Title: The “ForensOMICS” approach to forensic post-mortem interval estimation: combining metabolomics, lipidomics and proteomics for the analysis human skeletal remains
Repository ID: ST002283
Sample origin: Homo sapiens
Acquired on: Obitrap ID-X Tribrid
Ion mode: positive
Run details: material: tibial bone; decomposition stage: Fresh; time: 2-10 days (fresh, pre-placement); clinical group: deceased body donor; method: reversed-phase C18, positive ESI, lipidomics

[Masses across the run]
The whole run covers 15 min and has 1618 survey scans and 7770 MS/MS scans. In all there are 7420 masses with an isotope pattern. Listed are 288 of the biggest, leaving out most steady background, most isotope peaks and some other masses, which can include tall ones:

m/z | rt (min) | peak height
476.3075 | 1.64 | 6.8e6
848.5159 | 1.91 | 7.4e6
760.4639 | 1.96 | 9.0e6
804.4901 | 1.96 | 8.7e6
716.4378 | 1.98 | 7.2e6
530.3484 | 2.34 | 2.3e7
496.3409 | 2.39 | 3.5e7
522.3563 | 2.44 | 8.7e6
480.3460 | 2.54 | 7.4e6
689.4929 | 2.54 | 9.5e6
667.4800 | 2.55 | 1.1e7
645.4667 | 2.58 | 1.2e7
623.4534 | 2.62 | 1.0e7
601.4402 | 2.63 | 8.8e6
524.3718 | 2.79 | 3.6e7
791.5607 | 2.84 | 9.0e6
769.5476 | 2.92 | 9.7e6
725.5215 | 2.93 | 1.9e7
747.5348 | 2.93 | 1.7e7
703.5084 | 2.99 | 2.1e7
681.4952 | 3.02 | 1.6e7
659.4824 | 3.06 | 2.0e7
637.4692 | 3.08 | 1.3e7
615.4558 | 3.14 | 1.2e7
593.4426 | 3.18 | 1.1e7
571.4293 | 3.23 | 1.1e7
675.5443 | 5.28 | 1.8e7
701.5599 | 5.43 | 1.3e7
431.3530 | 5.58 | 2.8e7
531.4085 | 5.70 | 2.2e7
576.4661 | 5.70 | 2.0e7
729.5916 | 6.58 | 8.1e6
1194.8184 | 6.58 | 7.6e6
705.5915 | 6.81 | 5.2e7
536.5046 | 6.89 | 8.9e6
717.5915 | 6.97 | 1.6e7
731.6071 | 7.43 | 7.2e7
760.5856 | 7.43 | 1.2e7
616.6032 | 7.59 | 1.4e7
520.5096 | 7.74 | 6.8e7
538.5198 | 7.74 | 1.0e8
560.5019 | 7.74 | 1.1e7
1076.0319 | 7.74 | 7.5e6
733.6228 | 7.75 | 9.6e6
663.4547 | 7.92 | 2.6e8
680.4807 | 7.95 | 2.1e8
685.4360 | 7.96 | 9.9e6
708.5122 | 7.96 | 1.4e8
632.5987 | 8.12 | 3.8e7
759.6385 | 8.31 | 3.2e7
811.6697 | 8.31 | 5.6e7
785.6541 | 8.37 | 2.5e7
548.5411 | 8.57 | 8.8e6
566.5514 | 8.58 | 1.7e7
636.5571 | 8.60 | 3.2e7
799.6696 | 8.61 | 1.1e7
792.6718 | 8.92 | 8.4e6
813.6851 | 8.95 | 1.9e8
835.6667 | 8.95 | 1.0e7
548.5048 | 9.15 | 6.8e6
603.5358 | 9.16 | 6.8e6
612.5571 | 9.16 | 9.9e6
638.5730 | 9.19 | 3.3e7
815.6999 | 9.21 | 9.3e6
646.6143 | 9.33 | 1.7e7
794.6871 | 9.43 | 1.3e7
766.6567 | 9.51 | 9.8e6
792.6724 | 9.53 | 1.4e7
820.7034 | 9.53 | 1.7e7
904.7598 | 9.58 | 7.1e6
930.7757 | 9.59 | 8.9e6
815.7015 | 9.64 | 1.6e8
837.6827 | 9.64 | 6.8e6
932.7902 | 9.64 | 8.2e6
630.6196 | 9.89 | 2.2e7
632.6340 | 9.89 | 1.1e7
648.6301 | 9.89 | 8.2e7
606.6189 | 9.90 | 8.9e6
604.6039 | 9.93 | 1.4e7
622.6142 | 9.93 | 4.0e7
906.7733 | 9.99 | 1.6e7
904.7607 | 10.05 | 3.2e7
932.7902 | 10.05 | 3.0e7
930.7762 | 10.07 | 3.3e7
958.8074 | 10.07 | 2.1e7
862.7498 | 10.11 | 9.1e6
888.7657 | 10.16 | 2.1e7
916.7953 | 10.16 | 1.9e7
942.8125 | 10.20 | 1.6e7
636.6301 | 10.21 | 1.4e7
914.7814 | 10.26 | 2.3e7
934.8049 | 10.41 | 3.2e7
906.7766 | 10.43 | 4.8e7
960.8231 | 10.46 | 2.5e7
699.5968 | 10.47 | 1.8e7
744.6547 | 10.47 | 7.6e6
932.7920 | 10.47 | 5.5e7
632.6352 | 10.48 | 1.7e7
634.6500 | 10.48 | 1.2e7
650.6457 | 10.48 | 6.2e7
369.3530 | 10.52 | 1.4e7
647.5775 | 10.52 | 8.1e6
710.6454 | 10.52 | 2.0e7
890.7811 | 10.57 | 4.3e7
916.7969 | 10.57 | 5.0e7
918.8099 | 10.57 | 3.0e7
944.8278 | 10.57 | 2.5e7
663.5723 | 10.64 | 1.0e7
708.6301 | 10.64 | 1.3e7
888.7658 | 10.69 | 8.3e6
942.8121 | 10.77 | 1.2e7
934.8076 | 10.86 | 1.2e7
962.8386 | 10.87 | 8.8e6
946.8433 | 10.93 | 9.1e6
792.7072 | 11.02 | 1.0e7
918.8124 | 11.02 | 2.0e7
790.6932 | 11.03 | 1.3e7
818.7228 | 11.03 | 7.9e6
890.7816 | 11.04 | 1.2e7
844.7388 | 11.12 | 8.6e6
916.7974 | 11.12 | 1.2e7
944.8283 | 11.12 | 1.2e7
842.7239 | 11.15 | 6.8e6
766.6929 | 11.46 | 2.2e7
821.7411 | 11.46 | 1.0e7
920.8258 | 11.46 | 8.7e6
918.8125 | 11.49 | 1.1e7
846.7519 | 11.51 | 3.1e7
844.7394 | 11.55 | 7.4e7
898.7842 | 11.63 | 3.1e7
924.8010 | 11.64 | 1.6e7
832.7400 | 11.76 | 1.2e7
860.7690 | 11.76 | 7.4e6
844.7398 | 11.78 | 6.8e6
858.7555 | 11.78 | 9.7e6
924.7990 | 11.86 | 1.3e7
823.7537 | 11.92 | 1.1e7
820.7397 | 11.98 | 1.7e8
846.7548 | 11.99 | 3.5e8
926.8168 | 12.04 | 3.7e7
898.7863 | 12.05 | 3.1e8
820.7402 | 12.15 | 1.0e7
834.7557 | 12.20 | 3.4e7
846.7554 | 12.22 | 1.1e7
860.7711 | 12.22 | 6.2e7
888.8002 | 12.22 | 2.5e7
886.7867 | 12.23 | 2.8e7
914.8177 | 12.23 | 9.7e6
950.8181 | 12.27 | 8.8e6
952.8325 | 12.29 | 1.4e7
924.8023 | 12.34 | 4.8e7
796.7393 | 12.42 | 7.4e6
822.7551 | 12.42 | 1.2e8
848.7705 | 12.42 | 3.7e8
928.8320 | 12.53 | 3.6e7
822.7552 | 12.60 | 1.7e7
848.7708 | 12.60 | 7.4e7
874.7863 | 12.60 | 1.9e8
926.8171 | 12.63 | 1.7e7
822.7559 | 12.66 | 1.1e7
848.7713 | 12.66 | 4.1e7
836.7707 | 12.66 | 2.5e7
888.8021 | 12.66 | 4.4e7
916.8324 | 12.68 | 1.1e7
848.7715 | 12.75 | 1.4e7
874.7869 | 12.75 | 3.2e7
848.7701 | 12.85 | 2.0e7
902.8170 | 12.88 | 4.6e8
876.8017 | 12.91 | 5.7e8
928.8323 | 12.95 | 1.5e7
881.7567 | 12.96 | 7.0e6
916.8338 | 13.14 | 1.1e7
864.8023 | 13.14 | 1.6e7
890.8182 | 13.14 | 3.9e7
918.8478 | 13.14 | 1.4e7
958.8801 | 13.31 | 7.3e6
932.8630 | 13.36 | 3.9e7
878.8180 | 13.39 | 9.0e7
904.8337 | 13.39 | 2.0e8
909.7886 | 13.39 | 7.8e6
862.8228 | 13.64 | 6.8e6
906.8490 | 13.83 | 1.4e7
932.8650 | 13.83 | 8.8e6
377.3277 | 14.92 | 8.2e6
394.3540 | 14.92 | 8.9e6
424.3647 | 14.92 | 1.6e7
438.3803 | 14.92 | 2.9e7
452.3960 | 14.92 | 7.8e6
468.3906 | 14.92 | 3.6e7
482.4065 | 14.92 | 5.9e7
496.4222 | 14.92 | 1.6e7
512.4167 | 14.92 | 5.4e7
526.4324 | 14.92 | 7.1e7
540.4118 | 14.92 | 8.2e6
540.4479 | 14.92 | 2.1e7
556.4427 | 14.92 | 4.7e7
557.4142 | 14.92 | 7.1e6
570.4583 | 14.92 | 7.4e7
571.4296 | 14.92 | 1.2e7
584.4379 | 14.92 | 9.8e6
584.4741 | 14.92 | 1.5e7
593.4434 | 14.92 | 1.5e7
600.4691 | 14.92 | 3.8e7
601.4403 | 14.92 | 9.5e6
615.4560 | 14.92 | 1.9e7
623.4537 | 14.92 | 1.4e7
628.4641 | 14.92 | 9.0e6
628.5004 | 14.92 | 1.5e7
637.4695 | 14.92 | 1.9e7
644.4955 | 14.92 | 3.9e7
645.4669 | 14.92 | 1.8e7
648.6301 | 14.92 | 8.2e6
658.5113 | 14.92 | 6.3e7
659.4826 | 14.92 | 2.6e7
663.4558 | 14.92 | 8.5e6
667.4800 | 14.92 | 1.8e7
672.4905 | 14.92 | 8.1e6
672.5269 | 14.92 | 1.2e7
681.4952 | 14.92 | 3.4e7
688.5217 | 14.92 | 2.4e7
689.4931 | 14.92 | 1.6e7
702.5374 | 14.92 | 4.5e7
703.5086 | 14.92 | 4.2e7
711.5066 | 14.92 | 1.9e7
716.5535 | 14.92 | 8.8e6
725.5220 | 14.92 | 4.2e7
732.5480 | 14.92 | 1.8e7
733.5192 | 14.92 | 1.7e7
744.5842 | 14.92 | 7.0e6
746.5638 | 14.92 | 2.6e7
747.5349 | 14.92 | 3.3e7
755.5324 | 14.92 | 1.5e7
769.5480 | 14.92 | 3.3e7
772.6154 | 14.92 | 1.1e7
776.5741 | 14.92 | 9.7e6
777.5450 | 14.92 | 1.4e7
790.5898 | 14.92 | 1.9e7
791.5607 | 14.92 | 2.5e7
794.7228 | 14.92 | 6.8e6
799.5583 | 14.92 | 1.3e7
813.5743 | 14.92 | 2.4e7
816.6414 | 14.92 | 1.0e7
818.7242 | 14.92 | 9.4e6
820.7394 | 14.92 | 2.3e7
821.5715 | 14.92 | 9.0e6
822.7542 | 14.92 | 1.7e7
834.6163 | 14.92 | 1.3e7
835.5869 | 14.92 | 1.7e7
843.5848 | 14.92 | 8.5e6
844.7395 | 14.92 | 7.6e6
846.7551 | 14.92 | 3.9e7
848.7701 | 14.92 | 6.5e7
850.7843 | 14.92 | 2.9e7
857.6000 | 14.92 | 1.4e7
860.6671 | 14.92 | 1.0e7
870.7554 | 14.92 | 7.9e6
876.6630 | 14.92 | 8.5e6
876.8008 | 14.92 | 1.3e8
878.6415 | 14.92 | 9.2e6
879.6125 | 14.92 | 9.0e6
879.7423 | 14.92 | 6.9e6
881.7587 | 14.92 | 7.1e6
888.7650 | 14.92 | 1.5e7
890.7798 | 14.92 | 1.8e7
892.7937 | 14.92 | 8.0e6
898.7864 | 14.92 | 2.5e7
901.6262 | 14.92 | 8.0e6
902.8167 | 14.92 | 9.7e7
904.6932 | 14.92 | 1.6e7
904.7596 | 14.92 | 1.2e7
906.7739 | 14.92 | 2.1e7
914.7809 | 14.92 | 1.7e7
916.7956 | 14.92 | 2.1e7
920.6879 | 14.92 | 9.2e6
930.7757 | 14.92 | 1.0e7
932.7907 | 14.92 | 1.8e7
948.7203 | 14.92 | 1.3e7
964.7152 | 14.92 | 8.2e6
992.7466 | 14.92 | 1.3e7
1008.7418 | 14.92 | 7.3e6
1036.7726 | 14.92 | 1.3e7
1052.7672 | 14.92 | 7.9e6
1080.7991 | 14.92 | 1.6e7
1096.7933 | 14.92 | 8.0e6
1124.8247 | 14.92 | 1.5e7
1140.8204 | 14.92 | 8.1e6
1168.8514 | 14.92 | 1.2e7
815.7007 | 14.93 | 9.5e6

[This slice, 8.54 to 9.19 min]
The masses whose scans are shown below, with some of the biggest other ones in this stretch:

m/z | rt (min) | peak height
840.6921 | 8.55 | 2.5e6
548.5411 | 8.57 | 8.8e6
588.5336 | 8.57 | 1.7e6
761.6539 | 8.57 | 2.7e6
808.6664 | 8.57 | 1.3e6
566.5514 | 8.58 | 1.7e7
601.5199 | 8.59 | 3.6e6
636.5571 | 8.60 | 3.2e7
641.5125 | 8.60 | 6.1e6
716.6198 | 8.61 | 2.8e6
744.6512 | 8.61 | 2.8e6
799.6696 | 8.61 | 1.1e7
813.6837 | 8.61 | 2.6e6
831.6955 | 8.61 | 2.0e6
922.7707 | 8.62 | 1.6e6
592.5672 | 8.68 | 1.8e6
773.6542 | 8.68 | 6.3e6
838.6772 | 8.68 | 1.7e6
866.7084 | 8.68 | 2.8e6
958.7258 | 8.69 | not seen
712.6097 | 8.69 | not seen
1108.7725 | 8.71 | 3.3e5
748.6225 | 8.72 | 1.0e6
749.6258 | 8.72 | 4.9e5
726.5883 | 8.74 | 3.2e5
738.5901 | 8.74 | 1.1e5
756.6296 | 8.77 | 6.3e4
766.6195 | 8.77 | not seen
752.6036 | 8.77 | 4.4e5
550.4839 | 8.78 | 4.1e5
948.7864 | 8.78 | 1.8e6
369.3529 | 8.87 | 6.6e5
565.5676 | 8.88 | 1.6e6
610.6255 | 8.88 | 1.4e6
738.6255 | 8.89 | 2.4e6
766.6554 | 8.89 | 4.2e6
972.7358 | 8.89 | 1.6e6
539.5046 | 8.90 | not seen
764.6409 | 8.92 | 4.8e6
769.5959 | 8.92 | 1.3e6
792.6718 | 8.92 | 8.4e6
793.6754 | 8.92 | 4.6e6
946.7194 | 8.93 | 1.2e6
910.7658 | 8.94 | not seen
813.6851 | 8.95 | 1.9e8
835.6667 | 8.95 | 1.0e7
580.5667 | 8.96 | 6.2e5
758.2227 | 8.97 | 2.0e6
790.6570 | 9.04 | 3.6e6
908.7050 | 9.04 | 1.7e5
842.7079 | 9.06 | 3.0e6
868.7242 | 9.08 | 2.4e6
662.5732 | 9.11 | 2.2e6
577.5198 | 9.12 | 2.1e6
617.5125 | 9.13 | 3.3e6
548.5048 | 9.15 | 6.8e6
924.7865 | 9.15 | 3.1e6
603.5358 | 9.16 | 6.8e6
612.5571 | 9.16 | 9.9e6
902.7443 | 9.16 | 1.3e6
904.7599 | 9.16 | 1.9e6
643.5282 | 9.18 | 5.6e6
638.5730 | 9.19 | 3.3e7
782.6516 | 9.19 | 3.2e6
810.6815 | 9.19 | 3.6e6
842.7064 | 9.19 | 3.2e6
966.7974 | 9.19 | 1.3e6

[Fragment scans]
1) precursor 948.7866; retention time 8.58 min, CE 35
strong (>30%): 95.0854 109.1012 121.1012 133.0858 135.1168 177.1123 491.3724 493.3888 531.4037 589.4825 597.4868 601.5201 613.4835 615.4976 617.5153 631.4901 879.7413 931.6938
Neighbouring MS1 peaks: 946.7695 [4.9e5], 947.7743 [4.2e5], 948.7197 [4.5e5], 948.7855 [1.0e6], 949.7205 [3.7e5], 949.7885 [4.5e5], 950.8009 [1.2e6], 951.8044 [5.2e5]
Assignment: Best ion formula, uncertain: C57H106NO9+.
Peak formulas, by exact mass: 95.0854 C7H11+; 109.1012 C8H13+; 121.1012 C9H13+; 135.1168 C10H15+; 491.3724 C30H51O5+; 493.3888 C30H53O5+; 531.4037 C33H55O5+; 589.4825 C37H65O5+; 601.5201 C39H69O4+; 615.4976 C39H67O5+; 617.5153 C39H69O5+

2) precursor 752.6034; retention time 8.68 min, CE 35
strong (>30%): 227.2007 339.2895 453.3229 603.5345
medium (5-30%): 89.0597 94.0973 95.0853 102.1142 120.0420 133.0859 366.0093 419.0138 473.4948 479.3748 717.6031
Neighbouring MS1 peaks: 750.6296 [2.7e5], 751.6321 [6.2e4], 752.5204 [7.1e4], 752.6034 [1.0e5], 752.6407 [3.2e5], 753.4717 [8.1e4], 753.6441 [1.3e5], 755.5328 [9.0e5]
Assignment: Best ion formula, uncertain: C44H82NO8+. The spectrum may be mixed.
Peak formulas, by exact mass: 95.0853 C7H11+; 227.2007 C14H27O2+; 339.2895 C21H39O3+; 479.3748 C29H51O5+; 603.5345 C39H71O4+ loss of C5H11NO4

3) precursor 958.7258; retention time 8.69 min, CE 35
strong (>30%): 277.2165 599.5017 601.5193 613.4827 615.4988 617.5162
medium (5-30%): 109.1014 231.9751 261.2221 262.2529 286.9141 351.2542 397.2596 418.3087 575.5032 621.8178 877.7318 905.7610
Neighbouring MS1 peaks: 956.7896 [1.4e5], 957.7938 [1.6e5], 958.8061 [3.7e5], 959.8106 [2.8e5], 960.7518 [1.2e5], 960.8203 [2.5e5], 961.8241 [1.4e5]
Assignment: Small ions: 109.1014 C8H13+.

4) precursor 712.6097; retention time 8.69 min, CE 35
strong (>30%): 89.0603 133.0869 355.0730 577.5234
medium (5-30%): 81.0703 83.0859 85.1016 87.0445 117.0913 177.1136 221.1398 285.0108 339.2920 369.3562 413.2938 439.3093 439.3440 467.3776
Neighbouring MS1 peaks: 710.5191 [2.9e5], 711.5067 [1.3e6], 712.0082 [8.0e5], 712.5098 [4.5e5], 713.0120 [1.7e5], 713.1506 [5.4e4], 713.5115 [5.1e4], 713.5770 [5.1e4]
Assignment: Best ion formula, uncertain: C42H82NO7+. A better scan would help confirm this.
Peak formulas, by exact mass: 81.0703 C6H9+; 83.0859 C6H11+; 85.1016 C6H13+; 87.0445 C4H7O2+; 117.0913 C6H13O2+; 339.2920 C24H37N+•; 577.5234 C40H67NO+•

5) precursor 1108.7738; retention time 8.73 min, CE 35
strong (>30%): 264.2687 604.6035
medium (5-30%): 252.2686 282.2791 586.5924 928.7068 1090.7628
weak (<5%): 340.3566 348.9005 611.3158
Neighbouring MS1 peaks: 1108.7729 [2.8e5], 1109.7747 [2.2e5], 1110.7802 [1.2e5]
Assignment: Ion C58H110NO18+, likely [M+H]+ of C58H109NO18; structure open. Likely class: Sphingolipids.
Chance of each structure for C58H109NO18 [M+H]+: CCCCCCCCCCCCCC=CC(O)C(COC1OC(CO)C(OC2OC(CO)C(OC3OC(CO)C(O)C(O)C3O)C(O)C2O)C(O)C1O)NC(=O)CCCCCCCCCCCCCCCCCCCCC: 0.29; CCCCCCCCCCCCCC=CC(O)C(COC1OC(COC2OC(CO)C(OC3OC(CO)C(O)C(O)C3O)C(O)C2O)C(O)C(O)C1O)NC(=O)CCCCCCCCCCCCCCCCCCCCC: 0.10; iGb3Cer d18:1/22:0, CCCCCCCCCCCCCC=CC(O)C(COC1OC(CO)C(OC2OC(CO)C(O)C(OC3OC(CO)C(O)C(O)C3O)C2O)C(O)C1O)NC(=O)CCCCCCCCCCCCCCCCCCCCC: 0.06; something else: 0.55
Peak formulas, by exact mass: 252.2686 C17H34N+; 264.2687 C18H34N+; 282.2791 C18H36NO+; 928.7068 C52H98NO12+ loss of C6H12O6; 1090.7628 C58H108NO17+ loss of H2O

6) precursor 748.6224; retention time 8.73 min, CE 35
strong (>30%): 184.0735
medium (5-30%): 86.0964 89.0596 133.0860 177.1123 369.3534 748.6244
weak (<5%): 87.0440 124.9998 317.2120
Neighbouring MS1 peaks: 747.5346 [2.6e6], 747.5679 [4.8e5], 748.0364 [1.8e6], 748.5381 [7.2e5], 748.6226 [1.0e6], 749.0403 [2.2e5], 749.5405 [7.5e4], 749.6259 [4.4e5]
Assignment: Likely the lipid PC O-34:0 (C42H86NO7P, [M+H]+). The spectrum may be mixed.
Peak formulas, by exact mass: 86.0964 C5H12N+; 124.9998 C2H6O4P+; 184.0735 C5H15NO4P+; 748.6244 C42H87NO7P+ precursor

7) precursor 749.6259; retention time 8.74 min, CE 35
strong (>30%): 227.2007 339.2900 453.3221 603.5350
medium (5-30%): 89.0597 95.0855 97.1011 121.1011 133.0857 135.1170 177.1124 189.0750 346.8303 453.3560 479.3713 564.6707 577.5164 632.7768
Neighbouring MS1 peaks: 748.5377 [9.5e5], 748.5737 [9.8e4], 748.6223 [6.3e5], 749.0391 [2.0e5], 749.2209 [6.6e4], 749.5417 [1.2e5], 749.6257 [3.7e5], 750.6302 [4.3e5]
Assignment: Likely the lipid PC O-34:0 (C42H86NO7P, [M+H]+). What was isolated is the M+1 isotope of that ion. The spectrum may be mixed.

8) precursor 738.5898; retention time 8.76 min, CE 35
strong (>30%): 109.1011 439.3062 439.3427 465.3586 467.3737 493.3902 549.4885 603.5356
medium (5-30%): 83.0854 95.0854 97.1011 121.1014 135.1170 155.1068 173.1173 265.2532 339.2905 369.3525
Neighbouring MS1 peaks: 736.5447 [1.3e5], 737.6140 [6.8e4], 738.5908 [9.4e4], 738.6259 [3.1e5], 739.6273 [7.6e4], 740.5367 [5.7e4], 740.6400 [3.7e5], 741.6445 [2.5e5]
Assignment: Best ion formula, uncertain: C43H80NO8+.
Peak formulas, by exact mass: 83.0854 C6H11+; 95.0854 C7H11+; 97.1011 C7H13+; 109.1011 C8H13+; 121.1014 C9H13+; 135.1170 C10H15+; 155.1068 C9H15O2+; 173.1173 C9H17O3+; 265.2532 C18H33O+; 339.2905 C21H39O3+; 369.3525 C27H45+; 439.3062 C25H43O6+; 439.3427 C26H47O5+; 465.3586 C28H49O5+; 467.3737 C28H51O5+; 493.3902 C30H53O5+; 549.4885 C35H65O4+ loss of C8H15NO4; 603.5356 C39H71O4+ loss of C4H9NO4

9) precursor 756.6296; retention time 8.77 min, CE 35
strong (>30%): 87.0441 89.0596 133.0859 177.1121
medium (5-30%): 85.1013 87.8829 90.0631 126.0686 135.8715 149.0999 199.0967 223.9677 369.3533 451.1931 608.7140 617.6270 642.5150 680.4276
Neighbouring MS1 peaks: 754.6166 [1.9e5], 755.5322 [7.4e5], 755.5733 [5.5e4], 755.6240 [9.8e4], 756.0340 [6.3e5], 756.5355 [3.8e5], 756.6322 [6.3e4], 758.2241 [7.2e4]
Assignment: Small ions: 89.0596 C4H9O2+, 87.0441 C4H7O2+, 85.1013 C6H13+. Commonly read as 89.0596 (polyethylene glycol unit), though other structures fit. The spectrum may be mixed.

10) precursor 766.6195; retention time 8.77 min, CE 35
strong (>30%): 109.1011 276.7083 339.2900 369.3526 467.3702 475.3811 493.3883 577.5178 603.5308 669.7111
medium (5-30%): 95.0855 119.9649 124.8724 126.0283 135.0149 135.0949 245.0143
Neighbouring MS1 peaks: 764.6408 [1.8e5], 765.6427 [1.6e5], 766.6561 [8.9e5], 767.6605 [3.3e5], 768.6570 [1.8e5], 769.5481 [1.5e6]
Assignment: Best ion formula, uncertain: C45H84NO8+. A better scan would help confirm this.

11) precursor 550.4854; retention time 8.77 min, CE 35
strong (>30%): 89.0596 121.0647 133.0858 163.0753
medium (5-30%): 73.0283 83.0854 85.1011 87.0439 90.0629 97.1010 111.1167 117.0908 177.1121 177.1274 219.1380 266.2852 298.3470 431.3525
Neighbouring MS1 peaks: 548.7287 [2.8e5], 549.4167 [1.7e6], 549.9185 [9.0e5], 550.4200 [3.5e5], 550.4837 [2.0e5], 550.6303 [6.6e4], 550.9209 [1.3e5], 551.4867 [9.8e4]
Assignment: Ion C34H64NO4+, likely [M+NH4]+ of C34H60O4; structure open. The spectrum may be mixed.
Peak formulas, by exact mass: 73.0283 C3H5O2+; 83.0854 C6H11+; 85.1011 C6H13+; 87.0439 C4H7O2+; 97.1010 C7H13+; 111.1167 C8H15+; 117.0908 C6H13O2+; 121.0647 C8H9O+; 163.0753 C10H11O2+; 177.1274 C12H17O+; 219.1380 C14H19O2+; 266.2852 C18H36N+; 298.3470 C20H44N+

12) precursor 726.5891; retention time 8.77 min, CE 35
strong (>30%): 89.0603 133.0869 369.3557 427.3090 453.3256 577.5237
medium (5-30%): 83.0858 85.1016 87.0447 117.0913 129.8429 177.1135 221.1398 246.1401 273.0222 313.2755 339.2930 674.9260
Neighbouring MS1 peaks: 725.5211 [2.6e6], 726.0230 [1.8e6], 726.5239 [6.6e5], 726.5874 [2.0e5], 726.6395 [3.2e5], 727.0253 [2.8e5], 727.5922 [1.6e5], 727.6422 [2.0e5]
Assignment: Ion formula C42H80NO8+; adduct and structure open. Likely class: Glycerolipids. A better scan would help confirm this. The spectrum may be mixed.
Peak formulas, by exact mass: 83.0858 C6H11+; 85.1016 C6H13+; 87.0447 C4H7O2+; 117.0913 C6H13O2+; 313.2755 C22H35N+•; 339.2930 C24H37N+•; 577.5237 C40H67NO+•

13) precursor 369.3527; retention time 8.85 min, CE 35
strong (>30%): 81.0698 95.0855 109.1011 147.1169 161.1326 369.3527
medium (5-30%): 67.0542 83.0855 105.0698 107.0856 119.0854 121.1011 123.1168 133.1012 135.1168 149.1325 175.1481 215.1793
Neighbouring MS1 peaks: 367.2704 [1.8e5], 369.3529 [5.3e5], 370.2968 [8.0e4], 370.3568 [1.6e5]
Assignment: Ion formula C27H45+; adduct and structure open. Likely class: Steroids and steroid derivatives.
Peak formulas, by exact mass: 67.0542 C5H7+; 81.0698 C6H9+; 83.0855 C6H11+; 95.0855 C7H11+; 105.0698 C8H9+; 107.0856 C8H11+; 109.1011 C8H13+; 119.0854 C9H11+; 121.1011 C9H13+; 123.1168 C9H15+; 135.1168 C10H15+; 147.1169 C11H15+; 149.1325 C11H17+; 161.1326 C12H17+; 175.1481 C13H19+ loss of C14H26; 215.1793 C16H23+ loss of C11H22; 369.3527 C27H45+ precursor

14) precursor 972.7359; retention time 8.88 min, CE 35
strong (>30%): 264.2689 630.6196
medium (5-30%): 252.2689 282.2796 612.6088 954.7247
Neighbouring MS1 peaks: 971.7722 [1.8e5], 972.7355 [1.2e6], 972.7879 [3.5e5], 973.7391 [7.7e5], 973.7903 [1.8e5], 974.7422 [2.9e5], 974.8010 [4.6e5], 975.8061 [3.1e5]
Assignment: Ion C54H102NO13+, likely [M+H]+ of C54H101NO13; structure open.
Peak formulas, by exact mass: 252.2689 C17H34N+; 264.2689 C18H34N+; 282.2796 C18H36NO+; 612.6088 C42H78NO+; 630.6196 C42H80NO2+; 954.7247 C54H100NO12+ loss of H2O

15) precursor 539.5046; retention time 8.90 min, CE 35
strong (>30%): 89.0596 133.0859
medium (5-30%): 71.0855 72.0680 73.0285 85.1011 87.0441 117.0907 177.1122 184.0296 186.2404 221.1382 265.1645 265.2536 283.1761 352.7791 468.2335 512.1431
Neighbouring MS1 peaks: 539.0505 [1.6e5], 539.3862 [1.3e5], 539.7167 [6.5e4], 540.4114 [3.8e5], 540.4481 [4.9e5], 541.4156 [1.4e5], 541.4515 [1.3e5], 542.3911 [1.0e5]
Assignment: Best ion formula, uncertain: C34H67O4+.
Peak formulas, by exact mass: 71.0855 C5H11+; 73.0285 C3H5O2+; 85.1011 C6H13+; 87.0441 C4H7O2+; 117.0907 C6H13O2+; 265.2536 C18H33O+

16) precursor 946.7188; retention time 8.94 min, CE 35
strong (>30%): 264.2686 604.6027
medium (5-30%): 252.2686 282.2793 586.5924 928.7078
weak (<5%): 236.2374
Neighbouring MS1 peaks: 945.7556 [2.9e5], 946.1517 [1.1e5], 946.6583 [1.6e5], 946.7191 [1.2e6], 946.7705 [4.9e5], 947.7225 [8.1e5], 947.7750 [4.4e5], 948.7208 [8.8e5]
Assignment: Ion C52H100NO13+, likely [M+H]+ of C52H99NO13; structure open. Likely class: Sphingolipids.
Peak formulas, by exact mass: 252.2686 C17H34N+; 264.2686 C18H34N+; 282.2793 C18H36NO+; 586.5924 C40H76NO+; 604.6027 C40H78NO2+; 928.7078 C52H98NO12+ loss of H2O

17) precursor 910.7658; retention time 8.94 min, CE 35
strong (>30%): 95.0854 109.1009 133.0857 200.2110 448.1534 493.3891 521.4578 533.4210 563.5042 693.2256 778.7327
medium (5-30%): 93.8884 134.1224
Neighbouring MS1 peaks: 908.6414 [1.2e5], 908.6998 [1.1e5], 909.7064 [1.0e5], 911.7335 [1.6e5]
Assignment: Small ions: 109.1009 C8H13+, 95.0854 C7H11+.

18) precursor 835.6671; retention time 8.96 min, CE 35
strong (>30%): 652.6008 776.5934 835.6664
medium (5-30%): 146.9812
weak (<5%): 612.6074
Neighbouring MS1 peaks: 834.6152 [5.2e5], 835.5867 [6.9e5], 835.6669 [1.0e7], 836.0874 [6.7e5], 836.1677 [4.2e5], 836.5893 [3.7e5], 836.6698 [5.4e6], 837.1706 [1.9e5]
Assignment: [M+Na]+ of SM 42:2;O2, C47H93N2O6P.
Peak formulas, by exact mass: 146.9812 C2H5NaO4P+; 776.5934 C44H84NNaO6P+ loss of C3H9N; 835.6664 C47H93N2NaO6P+ precursor

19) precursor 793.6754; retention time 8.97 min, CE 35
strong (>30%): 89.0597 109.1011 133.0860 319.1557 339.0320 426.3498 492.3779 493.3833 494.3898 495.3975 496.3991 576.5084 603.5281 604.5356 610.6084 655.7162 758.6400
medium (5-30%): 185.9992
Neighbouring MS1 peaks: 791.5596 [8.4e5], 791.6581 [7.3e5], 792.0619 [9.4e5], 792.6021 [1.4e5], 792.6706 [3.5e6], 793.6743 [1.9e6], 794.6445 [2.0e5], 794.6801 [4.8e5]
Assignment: Small ions: 109.1011 C8H13+, 89.0597 C4H9O2+. Commonly read as 89.0597 (polyethylene glycol unit), though other structures fit.

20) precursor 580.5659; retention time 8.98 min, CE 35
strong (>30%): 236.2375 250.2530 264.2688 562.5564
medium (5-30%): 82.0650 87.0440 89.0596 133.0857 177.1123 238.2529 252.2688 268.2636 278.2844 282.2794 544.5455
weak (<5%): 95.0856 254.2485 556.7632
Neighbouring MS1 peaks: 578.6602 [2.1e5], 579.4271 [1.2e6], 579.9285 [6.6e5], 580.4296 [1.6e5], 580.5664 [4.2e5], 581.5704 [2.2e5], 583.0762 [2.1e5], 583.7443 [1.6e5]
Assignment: Ion C37H74NO3+, likely [M+H]+ of C37H73NO3; structure open. Likely class: Sphingolipids.
Peak formulas, by exact mass: 82.0650 C5H8N+; 87.0440 C4H7O2+; 95.0856 C7H11+; 236.2375 C16H30N+; 238.2529 C16H32N+; 250.2530 C17H32N+; 252.2688 C17H34N+; 254.2485 C16H32NO+; 264.2688 C18H34N+; 268.2636 C17H34NO+; 278.2844 C19H36N+; 282.2794 C18H36NO+; 544.5455 C37H70NO+ loss of 2 H2O; 562.5564 C37H72NO2+ loss of H2O

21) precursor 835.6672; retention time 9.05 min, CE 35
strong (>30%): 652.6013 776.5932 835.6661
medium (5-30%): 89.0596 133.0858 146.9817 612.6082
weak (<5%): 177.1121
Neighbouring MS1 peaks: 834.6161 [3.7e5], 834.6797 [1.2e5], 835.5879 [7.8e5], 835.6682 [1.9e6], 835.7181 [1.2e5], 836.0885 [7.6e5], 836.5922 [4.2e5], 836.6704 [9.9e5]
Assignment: [M+Na]+ of SM 42:2;O2, C47H93N2O6P.
Peak formulas, by exact mass: 146.9817 C2H5NaO4P+; 612.6082 C42H78NO+; 776.5932 C44H84NNaO6P+ loss of C3H9N; 835.6661 C47H93N2NaO6P+ precursor

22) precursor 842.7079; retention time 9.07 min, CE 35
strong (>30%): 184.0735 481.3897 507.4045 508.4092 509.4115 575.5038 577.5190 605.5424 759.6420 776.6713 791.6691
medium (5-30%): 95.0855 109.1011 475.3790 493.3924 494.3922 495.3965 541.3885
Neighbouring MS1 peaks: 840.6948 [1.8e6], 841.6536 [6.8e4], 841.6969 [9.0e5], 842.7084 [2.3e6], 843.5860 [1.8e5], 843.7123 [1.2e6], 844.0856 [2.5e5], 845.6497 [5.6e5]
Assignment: Small ions: 109.1011 C8H13+, 95.0855 C7H11+.

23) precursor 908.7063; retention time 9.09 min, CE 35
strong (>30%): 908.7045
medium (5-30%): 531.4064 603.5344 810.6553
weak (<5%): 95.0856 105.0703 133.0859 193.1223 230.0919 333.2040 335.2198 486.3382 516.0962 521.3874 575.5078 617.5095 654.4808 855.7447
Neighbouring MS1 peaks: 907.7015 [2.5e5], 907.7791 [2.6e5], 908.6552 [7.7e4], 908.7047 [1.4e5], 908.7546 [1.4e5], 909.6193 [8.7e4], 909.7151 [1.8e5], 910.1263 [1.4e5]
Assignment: Small ions: 105.0703 C8H9+, 95.0856 C7H11+. The spectrum may be mixed.

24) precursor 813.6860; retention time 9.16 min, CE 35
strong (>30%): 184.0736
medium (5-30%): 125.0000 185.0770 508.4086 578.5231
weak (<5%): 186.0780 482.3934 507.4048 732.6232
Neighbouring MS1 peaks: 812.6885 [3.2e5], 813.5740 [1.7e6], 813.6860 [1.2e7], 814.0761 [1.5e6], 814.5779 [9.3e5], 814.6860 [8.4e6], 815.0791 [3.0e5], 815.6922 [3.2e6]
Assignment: Elutes with scan 18, and the two masses fit one molecule, C47H93N2O6P, as [M+Na]+ there and [M+H]+ here. Level 3: SM 42:2;O2 | C47H93N2O6P | [M+H]+.
Peak formulas, by exact mass: 125.0000 C2H6O4P+; 184.0736 C5H15NO4P+

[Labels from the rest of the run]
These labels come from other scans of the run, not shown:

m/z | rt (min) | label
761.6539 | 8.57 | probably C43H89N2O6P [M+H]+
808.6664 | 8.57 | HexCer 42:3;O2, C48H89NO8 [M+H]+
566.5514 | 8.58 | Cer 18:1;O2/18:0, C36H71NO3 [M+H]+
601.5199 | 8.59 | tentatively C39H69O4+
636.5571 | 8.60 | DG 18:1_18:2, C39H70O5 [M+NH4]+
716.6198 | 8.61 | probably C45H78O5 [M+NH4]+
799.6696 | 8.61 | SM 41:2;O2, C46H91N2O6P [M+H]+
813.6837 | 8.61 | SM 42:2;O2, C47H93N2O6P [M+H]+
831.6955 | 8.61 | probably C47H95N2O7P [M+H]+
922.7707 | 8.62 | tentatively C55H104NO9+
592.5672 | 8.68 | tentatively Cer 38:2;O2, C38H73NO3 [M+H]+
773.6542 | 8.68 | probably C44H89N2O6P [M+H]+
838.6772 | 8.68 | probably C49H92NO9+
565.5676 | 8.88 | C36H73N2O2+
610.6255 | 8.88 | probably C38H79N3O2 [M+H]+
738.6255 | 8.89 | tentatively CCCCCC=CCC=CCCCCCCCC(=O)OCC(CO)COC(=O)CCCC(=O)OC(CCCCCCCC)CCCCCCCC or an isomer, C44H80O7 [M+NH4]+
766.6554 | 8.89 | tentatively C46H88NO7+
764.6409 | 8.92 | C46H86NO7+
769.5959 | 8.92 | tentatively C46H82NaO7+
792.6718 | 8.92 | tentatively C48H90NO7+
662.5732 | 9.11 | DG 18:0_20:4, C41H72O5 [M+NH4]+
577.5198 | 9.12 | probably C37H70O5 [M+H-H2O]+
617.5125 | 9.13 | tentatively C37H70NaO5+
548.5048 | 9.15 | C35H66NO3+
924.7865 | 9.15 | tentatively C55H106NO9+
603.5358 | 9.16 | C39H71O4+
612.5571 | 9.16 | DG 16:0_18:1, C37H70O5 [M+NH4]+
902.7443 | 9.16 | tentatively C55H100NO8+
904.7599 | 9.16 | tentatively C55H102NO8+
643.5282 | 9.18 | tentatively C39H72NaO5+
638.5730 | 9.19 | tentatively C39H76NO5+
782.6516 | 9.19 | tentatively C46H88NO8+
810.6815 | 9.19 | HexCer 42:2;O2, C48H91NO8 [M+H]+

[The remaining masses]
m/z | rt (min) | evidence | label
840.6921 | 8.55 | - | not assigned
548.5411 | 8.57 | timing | probably [M+H-H2O]+ of the molecule that gives 566.5514 (Cer 18:1;O2/18:0)
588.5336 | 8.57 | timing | probably [M+Na]+ of the molecule that gives 566.5514 (Cer 18:1;O2/18:0)
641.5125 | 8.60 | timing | probably [M+Na]+ of the molecule that gives 636.5571 (DG 18:1_18:2)
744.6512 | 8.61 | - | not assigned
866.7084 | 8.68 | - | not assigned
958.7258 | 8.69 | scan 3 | not assigned
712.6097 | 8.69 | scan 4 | tentatively C42H82NO7+ (not in the survey scan, so doubtful)
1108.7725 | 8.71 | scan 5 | probably C58H109NO18 [M+H]+
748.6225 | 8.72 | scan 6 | likely PC O-34:0, C42H86NO7P [M+H]+ (the spectrum may be mixed)
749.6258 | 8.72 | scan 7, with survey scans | probably an isotope peak of 748.6225
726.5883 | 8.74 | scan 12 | probably C42H80NO8+ (the spectrum may be mixed)
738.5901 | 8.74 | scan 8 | tentatively C43H80NO8+
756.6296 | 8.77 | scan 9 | not assigned
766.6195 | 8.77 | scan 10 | tentatively C45H84NO8+ (not in the survey scan, so doubtful)
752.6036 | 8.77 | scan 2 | tentatively C44H82NO8+ (the spectrum may be mixed)
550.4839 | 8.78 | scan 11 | probably C34H60O4 [M+NH4]+ (the spectrum may be mixed)
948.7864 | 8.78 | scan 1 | tentatively C57H106NO9+
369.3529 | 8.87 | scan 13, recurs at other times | C27H45+ (perhaps background, or a peak's tail)
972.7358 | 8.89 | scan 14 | probably C54H101NO13 [M+H]+
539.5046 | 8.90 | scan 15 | tentatively C34H67O4+ (not in the survey scan, so doubtful)
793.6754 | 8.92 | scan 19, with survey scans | probably an isotope peak of 792.6718
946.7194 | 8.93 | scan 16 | probably C52H99NO13 [M+H]+
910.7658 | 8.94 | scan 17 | not assigned
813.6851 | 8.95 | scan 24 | SM 42:2;O2, C47H93N2O6P [M+H]+
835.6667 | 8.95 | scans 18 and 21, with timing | probably [M+Na]+ of the molecule that gives 813.6851 (SM 42:2;O2)
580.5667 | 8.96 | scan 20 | probably C37H73NO3 [M+H]+
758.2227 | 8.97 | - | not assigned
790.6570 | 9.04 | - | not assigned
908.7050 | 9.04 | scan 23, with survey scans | probably an isotope peak of 907.7001
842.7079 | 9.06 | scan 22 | not assigned
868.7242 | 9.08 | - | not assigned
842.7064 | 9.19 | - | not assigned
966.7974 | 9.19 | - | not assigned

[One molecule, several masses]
- At 8.58 min, 3 masses probably come from one molecule, Cer 18:1;O2/18:0 (C36H71NO3): 566.5514 [M+H]+, 588.5336 [M+Na]+ and 548.5411 [M+H-H2O]+.
- At 8.60 min, 2 masses probably come from one molecule, DG 18:1_18:2 (C39H70O5): 636.5571 [M+NH4]+ and 641.5125 [M+Na]+.
- At 8.95 min, 2 masses probably come from one molecule, SM 42:2;O2 (C47H93N2O6P): 813.6851 [M+H]+ and 835.6667 [M+Na]+.